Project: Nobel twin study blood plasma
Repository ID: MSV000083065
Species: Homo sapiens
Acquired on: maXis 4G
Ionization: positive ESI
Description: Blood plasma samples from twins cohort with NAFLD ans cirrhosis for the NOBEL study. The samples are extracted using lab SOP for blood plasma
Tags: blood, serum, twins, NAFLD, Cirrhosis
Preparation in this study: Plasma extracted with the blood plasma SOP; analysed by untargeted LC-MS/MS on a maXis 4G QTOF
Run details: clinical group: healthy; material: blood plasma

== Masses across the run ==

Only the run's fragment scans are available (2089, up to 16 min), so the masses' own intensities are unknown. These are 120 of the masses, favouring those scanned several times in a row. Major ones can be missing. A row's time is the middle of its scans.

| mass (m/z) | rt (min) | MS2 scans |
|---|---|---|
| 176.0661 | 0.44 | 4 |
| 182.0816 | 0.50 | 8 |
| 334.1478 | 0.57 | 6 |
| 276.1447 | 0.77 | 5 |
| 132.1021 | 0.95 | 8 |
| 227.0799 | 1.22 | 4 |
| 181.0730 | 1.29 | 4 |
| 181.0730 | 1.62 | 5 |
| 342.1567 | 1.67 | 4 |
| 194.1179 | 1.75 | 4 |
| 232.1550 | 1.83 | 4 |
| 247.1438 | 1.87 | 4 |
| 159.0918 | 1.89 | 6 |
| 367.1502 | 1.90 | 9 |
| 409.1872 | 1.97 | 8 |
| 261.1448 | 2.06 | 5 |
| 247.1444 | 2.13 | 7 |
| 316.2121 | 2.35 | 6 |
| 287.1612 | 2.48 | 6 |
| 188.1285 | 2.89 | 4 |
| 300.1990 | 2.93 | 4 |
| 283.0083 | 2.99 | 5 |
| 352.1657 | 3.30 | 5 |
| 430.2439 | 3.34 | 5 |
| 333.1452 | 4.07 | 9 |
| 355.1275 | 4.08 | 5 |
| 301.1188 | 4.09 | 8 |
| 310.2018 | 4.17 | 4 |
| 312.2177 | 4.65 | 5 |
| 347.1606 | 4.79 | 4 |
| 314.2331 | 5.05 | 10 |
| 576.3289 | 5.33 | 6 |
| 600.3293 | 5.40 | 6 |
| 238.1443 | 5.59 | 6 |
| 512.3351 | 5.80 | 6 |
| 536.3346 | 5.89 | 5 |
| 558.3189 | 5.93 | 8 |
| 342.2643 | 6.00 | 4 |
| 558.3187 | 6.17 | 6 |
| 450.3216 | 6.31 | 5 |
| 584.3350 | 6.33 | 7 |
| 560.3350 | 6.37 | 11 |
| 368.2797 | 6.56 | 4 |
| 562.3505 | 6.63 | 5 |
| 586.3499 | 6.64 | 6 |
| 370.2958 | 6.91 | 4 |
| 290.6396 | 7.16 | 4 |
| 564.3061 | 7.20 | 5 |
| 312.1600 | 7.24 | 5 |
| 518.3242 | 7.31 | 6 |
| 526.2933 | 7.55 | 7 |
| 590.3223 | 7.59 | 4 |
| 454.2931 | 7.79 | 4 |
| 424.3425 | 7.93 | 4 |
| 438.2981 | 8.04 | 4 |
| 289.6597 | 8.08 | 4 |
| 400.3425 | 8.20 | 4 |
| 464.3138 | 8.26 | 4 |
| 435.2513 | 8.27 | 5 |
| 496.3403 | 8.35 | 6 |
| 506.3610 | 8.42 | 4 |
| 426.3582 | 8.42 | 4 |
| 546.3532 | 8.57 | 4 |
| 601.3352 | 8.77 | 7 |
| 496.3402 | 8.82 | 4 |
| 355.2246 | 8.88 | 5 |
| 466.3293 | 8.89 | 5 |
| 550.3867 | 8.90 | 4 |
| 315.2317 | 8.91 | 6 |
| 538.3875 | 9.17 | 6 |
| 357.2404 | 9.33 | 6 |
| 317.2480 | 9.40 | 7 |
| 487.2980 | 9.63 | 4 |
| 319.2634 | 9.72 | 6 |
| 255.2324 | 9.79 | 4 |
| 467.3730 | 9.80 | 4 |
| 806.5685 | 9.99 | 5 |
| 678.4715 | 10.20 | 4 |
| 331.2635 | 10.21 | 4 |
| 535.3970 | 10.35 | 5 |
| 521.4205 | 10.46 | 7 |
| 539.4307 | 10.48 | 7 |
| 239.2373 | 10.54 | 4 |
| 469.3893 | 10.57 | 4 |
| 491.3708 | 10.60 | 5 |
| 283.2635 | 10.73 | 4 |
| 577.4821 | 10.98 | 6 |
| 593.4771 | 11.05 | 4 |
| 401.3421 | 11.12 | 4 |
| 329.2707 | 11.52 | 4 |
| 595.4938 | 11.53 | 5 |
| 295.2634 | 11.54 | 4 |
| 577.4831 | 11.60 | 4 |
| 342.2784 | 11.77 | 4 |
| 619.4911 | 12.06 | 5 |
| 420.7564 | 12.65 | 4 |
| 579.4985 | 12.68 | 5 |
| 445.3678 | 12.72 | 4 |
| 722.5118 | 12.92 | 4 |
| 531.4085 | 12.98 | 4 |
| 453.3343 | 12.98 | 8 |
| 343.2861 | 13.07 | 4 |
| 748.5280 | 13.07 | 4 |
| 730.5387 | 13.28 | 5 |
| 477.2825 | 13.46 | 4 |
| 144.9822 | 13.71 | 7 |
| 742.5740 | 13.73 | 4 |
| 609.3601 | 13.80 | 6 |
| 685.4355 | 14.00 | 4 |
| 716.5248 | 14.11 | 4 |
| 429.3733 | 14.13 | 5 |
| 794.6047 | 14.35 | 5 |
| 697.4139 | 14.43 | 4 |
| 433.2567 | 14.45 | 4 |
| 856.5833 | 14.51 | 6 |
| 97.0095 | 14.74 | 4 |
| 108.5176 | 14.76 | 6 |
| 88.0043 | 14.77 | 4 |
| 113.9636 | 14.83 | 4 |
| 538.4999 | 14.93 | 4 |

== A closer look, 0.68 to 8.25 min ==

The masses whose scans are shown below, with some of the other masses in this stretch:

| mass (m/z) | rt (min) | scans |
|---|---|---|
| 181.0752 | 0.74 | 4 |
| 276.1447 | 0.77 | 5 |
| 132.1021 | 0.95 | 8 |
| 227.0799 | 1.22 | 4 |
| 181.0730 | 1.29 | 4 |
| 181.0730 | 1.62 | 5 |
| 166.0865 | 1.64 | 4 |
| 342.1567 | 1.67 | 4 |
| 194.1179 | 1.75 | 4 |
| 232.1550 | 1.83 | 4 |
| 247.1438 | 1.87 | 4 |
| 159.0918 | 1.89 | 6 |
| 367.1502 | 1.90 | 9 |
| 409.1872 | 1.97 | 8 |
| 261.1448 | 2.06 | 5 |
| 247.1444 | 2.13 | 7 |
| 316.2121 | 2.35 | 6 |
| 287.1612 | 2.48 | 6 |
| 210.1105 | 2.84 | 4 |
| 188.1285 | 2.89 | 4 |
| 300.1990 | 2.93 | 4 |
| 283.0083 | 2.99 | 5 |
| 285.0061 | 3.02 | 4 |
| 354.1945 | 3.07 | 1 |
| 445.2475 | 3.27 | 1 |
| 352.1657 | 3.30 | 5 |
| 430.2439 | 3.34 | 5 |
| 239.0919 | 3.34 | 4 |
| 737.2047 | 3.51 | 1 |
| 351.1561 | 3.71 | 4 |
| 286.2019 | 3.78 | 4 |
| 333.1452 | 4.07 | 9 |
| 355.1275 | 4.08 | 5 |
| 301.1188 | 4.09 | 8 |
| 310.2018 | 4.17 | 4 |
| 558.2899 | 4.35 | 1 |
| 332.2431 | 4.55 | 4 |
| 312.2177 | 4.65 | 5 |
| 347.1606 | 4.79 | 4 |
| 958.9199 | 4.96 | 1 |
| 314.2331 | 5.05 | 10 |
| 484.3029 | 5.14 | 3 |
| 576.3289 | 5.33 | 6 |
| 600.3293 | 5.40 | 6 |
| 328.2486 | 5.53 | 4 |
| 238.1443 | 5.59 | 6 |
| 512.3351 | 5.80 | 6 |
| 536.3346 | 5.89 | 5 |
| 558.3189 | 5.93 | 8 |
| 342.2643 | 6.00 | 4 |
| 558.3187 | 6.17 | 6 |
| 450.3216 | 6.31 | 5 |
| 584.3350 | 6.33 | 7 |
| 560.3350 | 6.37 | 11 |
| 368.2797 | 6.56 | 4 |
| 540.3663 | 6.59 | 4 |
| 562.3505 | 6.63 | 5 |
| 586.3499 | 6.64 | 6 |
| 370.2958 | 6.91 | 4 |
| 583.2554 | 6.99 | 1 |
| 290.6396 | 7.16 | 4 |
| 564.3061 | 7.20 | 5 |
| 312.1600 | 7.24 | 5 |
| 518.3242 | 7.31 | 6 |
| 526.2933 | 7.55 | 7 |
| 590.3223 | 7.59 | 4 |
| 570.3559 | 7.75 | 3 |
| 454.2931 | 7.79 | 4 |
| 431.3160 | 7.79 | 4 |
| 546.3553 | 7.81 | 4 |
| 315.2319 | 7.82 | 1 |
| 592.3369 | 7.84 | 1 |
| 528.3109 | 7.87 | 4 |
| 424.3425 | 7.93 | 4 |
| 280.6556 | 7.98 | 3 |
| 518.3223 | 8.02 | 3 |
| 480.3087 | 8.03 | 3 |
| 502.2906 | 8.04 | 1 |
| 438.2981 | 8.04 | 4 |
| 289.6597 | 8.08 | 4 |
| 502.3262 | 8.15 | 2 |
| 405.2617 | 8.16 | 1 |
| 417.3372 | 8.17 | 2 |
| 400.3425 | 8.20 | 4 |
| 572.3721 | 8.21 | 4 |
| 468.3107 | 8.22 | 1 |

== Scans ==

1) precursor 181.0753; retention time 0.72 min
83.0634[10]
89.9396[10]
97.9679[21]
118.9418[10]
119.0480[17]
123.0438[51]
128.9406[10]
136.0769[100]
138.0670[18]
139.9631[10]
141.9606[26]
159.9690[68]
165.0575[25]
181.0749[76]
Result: No confident formula. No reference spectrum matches.

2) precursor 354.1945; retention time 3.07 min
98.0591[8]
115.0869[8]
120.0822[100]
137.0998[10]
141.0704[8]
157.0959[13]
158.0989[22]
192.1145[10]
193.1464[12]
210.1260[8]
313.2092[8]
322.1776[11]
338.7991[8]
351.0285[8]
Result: Small ions: 141.0704 C11H9+, 115.0869 C5H11N2O+. No confident formula. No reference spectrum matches.

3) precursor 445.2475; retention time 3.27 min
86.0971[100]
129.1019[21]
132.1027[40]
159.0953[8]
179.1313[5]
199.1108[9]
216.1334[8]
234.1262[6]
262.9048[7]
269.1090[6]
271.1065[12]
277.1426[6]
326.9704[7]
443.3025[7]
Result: Small ions: 129.1019 C6H13N2O+. No confident formula. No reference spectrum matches.

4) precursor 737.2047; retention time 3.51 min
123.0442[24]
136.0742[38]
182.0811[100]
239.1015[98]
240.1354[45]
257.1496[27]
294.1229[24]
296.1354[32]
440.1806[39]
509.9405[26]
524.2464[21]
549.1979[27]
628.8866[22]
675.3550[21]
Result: Small ions: 123.0442 C7H7O2+. No confident formula. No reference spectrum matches.

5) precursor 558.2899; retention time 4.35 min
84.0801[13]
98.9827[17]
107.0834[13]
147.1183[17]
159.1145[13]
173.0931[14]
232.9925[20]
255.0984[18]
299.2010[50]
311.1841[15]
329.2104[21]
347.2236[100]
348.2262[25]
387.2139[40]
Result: No confident formula. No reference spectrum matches.

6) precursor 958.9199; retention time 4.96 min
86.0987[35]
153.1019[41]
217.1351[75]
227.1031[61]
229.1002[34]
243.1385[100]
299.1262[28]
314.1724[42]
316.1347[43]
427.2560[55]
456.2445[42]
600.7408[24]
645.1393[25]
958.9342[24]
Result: Small ions: 153.1019 C8H13N2O+. No confident formula. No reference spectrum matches.

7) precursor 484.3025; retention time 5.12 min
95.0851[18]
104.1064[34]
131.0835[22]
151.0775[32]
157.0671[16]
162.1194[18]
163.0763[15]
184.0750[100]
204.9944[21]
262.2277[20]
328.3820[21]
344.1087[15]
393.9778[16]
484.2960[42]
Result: Ion formula probably C22H47NO8P+. This scan alone may not settle the call.

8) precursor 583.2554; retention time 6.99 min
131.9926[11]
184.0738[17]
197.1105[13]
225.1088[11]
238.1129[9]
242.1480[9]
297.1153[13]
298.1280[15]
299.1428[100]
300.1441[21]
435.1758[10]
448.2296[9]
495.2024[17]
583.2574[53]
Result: Ion formula probably C33H35N4O6+. Estimated probability 0.80.
Peak formulas, by exact mass:
  131.9926: C3H2NO5+
  225.1088: C7H17N2O6+
  297.1153: C21H15NO+•
  298.1280: C14H20NO6+
  299.1428: C22H19O+
  495.2024: C29H27N4O4+ loss of C4H8O2
  583.2574: precursor

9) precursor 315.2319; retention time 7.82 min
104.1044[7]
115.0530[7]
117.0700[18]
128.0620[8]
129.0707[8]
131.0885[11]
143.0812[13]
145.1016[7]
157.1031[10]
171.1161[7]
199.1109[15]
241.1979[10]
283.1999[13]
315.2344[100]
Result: Small ions: 145.1016 C11H13+, 117.0700 C9H9+. No confident formula. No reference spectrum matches.

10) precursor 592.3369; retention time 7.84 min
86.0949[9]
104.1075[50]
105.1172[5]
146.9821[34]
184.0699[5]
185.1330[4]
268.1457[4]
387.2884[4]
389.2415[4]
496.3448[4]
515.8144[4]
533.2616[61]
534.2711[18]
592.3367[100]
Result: Ion formula C30H52NNaO7P+; adduct and structure open. Estimated probability 0.99. Likely class: Glycerophospholipids.
Peak formulas, by exact mass:
  104.1075: C5H14NO+
  146.9821: C2H5NaO4P+
  185.1330: C14H17+
  387.2884: C25H39O3+
  534.2711: C27H44NaO7P+•
  592.3367: precursor

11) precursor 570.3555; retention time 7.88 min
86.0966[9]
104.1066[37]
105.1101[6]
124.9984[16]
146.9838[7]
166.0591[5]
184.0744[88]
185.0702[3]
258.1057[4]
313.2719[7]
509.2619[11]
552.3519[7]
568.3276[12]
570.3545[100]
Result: Ion formula C30H53NO7P+; adduct and structure open. This scan alone may not settle the call.

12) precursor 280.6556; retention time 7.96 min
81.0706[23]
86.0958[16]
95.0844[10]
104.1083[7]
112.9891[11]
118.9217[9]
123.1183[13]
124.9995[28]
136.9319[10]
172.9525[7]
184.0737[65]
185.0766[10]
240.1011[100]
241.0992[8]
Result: Likely inorganic or metal-containing ion. This scan alone may not settle the call. Estimated probability 0.78.

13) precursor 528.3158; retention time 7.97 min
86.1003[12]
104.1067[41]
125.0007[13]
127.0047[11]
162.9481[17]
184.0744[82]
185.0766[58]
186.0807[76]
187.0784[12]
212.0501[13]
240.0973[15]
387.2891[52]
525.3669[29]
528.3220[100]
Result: Small ions: 104.1067 C5H14NO+. Commonly read as 104.1067 (choline), though other structures fit. No confident formula. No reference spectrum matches.

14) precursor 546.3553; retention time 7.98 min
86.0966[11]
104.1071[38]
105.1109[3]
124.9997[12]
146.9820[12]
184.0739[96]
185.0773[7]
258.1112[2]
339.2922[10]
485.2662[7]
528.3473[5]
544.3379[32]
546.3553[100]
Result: Probably LPC 20:3, C28H52NO7P, as [M+H]+. Estimated probability 0.72.
Peak formulas, by exact mass:
  86.0966: C5H12N+
  104.1071: C5H14NO+
  124.9997: C2H6O4P+
  546.3553: precursor

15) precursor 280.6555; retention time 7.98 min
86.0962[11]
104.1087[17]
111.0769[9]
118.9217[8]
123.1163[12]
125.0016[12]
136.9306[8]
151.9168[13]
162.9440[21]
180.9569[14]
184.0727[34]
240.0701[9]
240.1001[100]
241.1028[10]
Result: Likely inorganic or metal-containing ion. This scan alone may not settle the call. Estimated probability 0.78.

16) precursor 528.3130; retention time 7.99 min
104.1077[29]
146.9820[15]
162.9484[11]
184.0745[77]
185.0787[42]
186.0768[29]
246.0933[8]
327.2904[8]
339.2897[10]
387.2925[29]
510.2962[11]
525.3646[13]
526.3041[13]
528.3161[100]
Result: Mass differences fit C2H8NO4P to 387.2925. No confident formula. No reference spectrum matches.

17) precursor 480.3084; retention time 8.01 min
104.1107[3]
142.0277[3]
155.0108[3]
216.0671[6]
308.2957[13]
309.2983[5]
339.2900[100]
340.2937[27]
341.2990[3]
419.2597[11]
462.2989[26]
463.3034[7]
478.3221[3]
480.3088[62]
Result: LPE 18:1, C23H46NO7P, [M+H]+; lysophosphatidylethanolamine by its class-specific fragments.
Peak formulas, by exact mass:
  308.2957: C20H38NO+
  339.2900: C21H39O3+
  462.2989: C23H45NO6P+ loss of H2O
  480.3088: precursor

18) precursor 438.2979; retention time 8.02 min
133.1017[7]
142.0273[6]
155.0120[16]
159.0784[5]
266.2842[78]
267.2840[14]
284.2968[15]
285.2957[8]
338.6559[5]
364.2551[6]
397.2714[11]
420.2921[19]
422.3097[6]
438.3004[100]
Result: Tentatively the lipid LPE O-16:1 (C21H44NO6P, [M+H]+). Estimated probability 0.56.
Peak formulas, by exact mass:
  133.1017: C10H13+
  142.0273: C2H9NO4P+
  266.2842: C18H36N+
  397.2714: C19H42O6P+ loss of C2H3N
  438.3004: precursor

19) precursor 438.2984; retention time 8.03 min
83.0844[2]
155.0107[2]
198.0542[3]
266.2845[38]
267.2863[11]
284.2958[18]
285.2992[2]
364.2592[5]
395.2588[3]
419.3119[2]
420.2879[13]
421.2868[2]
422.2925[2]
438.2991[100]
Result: Probably LPE O-16:1, C21H44NO6P, as [M+H]+. Estimated probability 0.89.
Peak formulas, by exact mass:
  155.0107: C3H8O5P+
  266.2845: C18H36N+
  284.2958: C18H38NO+
  420.2879: C21H43NO5P+ loss of H2O
  438.2991: precursor

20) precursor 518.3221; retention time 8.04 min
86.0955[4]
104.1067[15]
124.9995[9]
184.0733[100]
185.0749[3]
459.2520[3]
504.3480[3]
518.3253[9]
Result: Ion formula C24H50NNaO7P+; adduct and structure open. Estimated probability 0.98. Likely class: Glycerophospholipids. This scan alone may not settle the call.
Peak formulas, by exact mass:
  86.0955: C5H12N+
  104.1067: C5H14NO+
  518.3253: precursor

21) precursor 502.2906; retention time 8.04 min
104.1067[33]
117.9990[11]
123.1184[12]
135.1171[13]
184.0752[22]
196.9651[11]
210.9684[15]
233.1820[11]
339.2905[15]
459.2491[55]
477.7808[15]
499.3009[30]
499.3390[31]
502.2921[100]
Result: Elutes with scan 17, and the two masses fit one molecule, C23H46NO7P, as [M+H]+ there and [M+Na]+ here. The ion is then C23H46NNaO7P+.

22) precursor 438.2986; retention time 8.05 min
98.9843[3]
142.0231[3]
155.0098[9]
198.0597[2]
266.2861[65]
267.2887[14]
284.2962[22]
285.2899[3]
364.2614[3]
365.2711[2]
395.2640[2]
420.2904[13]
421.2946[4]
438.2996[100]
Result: Ion formula C21H45NO6P+; adduct and structure open. This scan alone may not settle the call.

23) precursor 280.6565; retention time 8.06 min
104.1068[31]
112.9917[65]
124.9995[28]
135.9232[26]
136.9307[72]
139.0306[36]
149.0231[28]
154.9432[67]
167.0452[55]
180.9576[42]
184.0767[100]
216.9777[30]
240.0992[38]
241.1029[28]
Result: Likely inorganic or metal-containing ion. This scan alone may not settle the call. Estimated probability 0.69.

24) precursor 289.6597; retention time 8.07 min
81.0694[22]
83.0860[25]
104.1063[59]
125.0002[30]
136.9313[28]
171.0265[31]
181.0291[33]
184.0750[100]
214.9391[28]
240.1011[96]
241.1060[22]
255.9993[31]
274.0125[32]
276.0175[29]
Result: Small ions: 83.0860 C6H11+, 81.0694 C6H9+. No confident formula. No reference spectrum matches.

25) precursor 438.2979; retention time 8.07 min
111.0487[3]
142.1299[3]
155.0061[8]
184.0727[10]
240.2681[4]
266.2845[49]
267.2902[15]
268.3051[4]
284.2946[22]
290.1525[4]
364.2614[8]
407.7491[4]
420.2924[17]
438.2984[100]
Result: Tentatively the lipid LPE O-16:1 (C21H44NO6P, [M+H]+). Estimated probability 0.58.
Peak formulas, by exact mass:
  240.2681: C16H34N+
  266.2845: C18H36N+
  284.2946: C18H38NO+
  364.2614: C18H39NO4P+ loss of C3H6O2
  438.2984: precursor

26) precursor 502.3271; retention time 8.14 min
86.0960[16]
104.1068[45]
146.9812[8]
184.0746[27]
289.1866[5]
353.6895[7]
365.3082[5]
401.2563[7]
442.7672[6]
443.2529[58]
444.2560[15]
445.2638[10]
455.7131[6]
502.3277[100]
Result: Probably LPC O-16:1, C24H50NO6P, as [M+Na]+. Estimated probability 0.74.
Peak formulas, by exact mass:
  86.0960: C5H12N+
  104.1068: C5H14NO+
  146.9812: C2H5NaO4P+
  443.2529: C21H41NaO6P+ loss of C3H9N
  502.3277: precursor

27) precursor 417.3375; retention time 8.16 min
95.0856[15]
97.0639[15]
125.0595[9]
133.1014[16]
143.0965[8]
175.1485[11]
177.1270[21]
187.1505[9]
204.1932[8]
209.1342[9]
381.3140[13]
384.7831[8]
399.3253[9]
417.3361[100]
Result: Ion formula probably C27H45O3+.

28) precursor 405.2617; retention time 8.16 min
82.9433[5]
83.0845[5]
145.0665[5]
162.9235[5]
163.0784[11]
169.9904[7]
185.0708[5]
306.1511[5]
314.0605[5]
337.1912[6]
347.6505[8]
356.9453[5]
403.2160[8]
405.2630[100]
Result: Ion formula probably C22H38NaO5+. This ion alone may not settle the call.

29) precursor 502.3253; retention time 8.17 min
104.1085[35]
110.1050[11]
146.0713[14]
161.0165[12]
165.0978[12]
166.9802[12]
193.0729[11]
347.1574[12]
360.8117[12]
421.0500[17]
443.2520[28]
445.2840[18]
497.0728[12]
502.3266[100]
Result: Ion formula probably C24H50NNaO6P+. This scan alone may not settle the call.

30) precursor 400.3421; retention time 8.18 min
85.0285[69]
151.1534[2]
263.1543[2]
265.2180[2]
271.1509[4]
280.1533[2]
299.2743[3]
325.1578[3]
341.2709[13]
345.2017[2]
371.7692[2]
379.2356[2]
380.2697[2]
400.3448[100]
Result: Small ions: 85.0285 C4H5O2+. Ranked ion formulas (unconfirmed): C23H46NO4+, score 0.29. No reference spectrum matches.

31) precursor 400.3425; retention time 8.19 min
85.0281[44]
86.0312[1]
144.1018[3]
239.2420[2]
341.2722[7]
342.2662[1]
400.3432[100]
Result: Ion formula C23H46NO4+; adduct and structure open. Estimated probability 0.98. Likely class: Fatty Acyls. This scan alone may not settle the call.
Peak formulas, by exact mass:
  85.0281: C4H5O2+
  144.1018: C7H14NO2+
  400.3432: precursor

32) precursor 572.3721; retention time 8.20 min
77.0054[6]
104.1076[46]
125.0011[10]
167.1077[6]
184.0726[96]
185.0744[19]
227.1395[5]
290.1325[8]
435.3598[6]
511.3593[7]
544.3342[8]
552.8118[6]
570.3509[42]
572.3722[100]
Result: Tentatively the lipid LPC 22:4 (C30H54NO7P, [M+H]+). Estimated probability 0.58.
Peak formulas, by exact mass:
  104.1076: C5H14NO+
  167.1077: C10H15O2+
  435.3598: C24H52O4P+
  572.3722: precursor

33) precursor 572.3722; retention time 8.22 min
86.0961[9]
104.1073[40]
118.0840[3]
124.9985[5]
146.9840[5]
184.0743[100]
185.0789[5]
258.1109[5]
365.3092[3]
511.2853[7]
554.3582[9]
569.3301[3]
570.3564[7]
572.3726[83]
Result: Tentatively the lipid LPC 22:4 (C30H54NO7P, [M+H]+). This scan alone may not settle the call. Estimated probability 0.54.
Peak formulas, by exact mass:
  86.0961: C5H12N+
  104.1073: C5H14NO+
  146.9840: C4H4O4P+
  258.1109: C8H21NO6P+
  572.3726: precursor

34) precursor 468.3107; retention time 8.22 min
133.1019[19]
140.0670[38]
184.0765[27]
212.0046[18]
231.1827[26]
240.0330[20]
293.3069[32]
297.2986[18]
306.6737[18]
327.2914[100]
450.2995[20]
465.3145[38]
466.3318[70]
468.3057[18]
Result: Ion formula probably C29H42NO4+. Some main peaks are unassigned, so the spectrum may be mixed.

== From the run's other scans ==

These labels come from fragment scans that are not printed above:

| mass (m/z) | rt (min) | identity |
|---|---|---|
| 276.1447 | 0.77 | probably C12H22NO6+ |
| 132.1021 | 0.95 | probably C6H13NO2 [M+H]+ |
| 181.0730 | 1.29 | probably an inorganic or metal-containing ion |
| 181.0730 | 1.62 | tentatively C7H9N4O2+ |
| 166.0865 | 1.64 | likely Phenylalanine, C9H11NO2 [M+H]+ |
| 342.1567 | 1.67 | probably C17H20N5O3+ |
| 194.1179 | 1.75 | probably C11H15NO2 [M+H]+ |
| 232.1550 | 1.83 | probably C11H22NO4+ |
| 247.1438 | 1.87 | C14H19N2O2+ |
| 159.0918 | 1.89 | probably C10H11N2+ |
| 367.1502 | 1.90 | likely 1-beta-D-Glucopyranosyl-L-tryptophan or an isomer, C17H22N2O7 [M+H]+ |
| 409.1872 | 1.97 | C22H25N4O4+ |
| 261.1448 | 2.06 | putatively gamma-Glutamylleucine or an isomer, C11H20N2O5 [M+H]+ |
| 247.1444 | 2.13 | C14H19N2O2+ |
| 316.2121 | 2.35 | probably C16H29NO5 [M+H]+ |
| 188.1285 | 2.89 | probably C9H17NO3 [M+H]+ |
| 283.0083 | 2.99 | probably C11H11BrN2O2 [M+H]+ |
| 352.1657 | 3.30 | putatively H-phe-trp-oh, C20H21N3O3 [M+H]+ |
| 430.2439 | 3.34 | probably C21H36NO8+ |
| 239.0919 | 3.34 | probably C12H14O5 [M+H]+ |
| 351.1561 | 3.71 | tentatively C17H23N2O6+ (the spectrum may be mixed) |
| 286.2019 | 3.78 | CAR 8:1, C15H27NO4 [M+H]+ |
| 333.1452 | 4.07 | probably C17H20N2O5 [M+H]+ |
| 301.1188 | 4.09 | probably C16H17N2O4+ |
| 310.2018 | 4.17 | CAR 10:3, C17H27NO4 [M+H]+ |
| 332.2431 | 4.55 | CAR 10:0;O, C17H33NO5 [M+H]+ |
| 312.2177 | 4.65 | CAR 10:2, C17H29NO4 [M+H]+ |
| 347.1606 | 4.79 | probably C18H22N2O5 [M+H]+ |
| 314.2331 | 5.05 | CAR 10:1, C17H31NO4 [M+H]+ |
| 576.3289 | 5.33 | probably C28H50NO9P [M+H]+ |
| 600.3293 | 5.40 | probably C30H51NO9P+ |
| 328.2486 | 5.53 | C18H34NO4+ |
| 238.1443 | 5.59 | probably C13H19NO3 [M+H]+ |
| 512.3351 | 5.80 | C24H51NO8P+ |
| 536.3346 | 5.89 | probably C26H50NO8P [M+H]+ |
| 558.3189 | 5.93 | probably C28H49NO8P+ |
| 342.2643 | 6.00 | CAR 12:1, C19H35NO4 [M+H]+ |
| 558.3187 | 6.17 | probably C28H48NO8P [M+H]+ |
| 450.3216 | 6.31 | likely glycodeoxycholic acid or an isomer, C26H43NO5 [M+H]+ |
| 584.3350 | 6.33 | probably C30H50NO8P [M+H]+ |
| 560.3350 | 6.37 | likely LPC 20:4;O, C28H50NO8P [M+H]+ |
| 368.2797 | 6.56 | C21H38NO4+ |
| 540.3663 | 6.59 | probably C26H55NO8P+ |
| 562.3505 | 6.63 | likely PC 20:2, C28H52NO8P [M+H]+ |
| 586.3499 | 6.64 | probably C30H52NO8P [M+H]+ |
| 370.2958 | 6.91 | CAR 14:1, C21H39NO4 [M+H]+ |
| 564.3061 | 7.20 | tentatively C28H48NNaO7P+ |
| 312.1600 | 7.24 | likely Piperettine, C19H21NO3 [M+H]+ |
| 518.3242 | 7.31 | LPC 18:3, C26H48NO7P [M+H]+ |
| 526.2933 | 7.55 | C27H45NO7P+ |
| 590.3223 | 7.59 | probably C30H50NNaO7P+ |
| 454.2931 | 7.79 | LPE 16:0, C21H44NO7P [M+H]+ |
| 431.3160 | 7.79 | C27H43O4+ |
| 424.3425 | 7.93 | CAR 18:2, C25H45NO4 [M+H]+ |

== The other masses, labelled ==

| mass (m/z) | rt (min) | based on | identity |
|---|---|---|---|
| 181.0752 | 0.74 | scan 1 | unassigned |
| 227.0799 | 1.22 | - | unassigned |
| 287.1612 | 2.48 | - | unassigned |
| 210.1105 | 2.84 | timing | probably [M+Na]+ of the molecule that gives 188.1285 (C9H17NO3) |
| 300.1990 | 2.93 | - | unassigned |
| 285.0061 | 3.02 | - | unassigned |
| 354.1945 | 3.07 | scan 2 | unassigned |
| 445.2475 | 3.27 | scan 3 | unassigned |
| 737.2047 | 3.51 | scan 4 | unassigned |
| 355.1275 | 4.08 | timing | probably [M+Na]+ of the molecule that gives 333.1452 (C17H20N2O5) |
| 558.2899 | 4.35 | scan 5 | unassigned |
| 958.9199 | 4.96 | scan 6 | unassigned |
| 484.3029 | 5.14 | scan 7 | tentatively C22H47NO8P+ |
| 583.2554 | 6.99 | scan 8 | tentatively C33H35N4O6+ |
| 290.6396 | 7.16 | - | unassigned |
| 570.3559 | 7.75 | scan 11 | probably C30H53NO7P+ |
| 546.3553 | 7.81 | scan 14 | likely LPC 20:3, C28H52NO7P [M+H]+ |
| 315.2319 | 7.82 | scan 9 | unassigned |
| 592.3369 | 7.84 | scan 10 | C30H52NNaO7P+ |
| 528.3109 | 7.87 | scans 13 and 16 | unassigned |
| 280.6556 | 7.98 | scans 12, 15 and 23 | probably an inorganic or metal-containing ion |
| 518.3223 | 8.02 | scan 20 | probably C24H50NNaO7P+ |
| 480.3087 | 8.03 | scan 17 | LPE 18:1, C23H46NO7P [M+H]+ |
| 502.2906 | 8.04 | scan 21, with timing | probably [M+Na]+ of the molecule that gives 480.3087 (LPE 18:1) |
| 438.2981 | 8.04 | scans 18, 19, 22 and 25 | likely LPE O-16:1, C21H44NO6P [M+H]+ |
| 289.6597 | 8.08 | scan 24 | unassigned |
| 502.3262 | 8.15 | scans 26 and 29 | likely LPC O-16:1, C24H50NO6P [M+Na]+ |
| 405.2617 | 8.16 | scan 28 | tentatively C22H38NaO5+ |
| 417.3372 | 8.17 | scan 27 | tentatively C27H45O3+ |
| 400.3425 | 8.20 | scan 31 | probably C23H46NO4+ |
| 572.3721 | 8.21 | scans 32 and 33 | tentatively LPC 22:4, C30H54NO7P [M+H]+ |
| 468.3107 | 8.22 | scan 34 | tentatively C29H42NO4+ (the spectrum may be mixed) |

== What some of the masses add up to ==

- At 2.89 min, 2 masses probably come from one molecule, C9H17NO3: 188.1285 [M+H]+ and 210.1105 [M+Na]+.
- At 4.07 min, 2 masses probably come from one molecule, C17H20N2O5: 333.1452 [M+H]+ and 355.1275 [M+Na]+.
- At 8.03 min, 2 masses probably come from one molecule, LPE 18:1 (C23H46NO7P): 480.3087 [M+H]+ and 502.2906 [M+Na]+.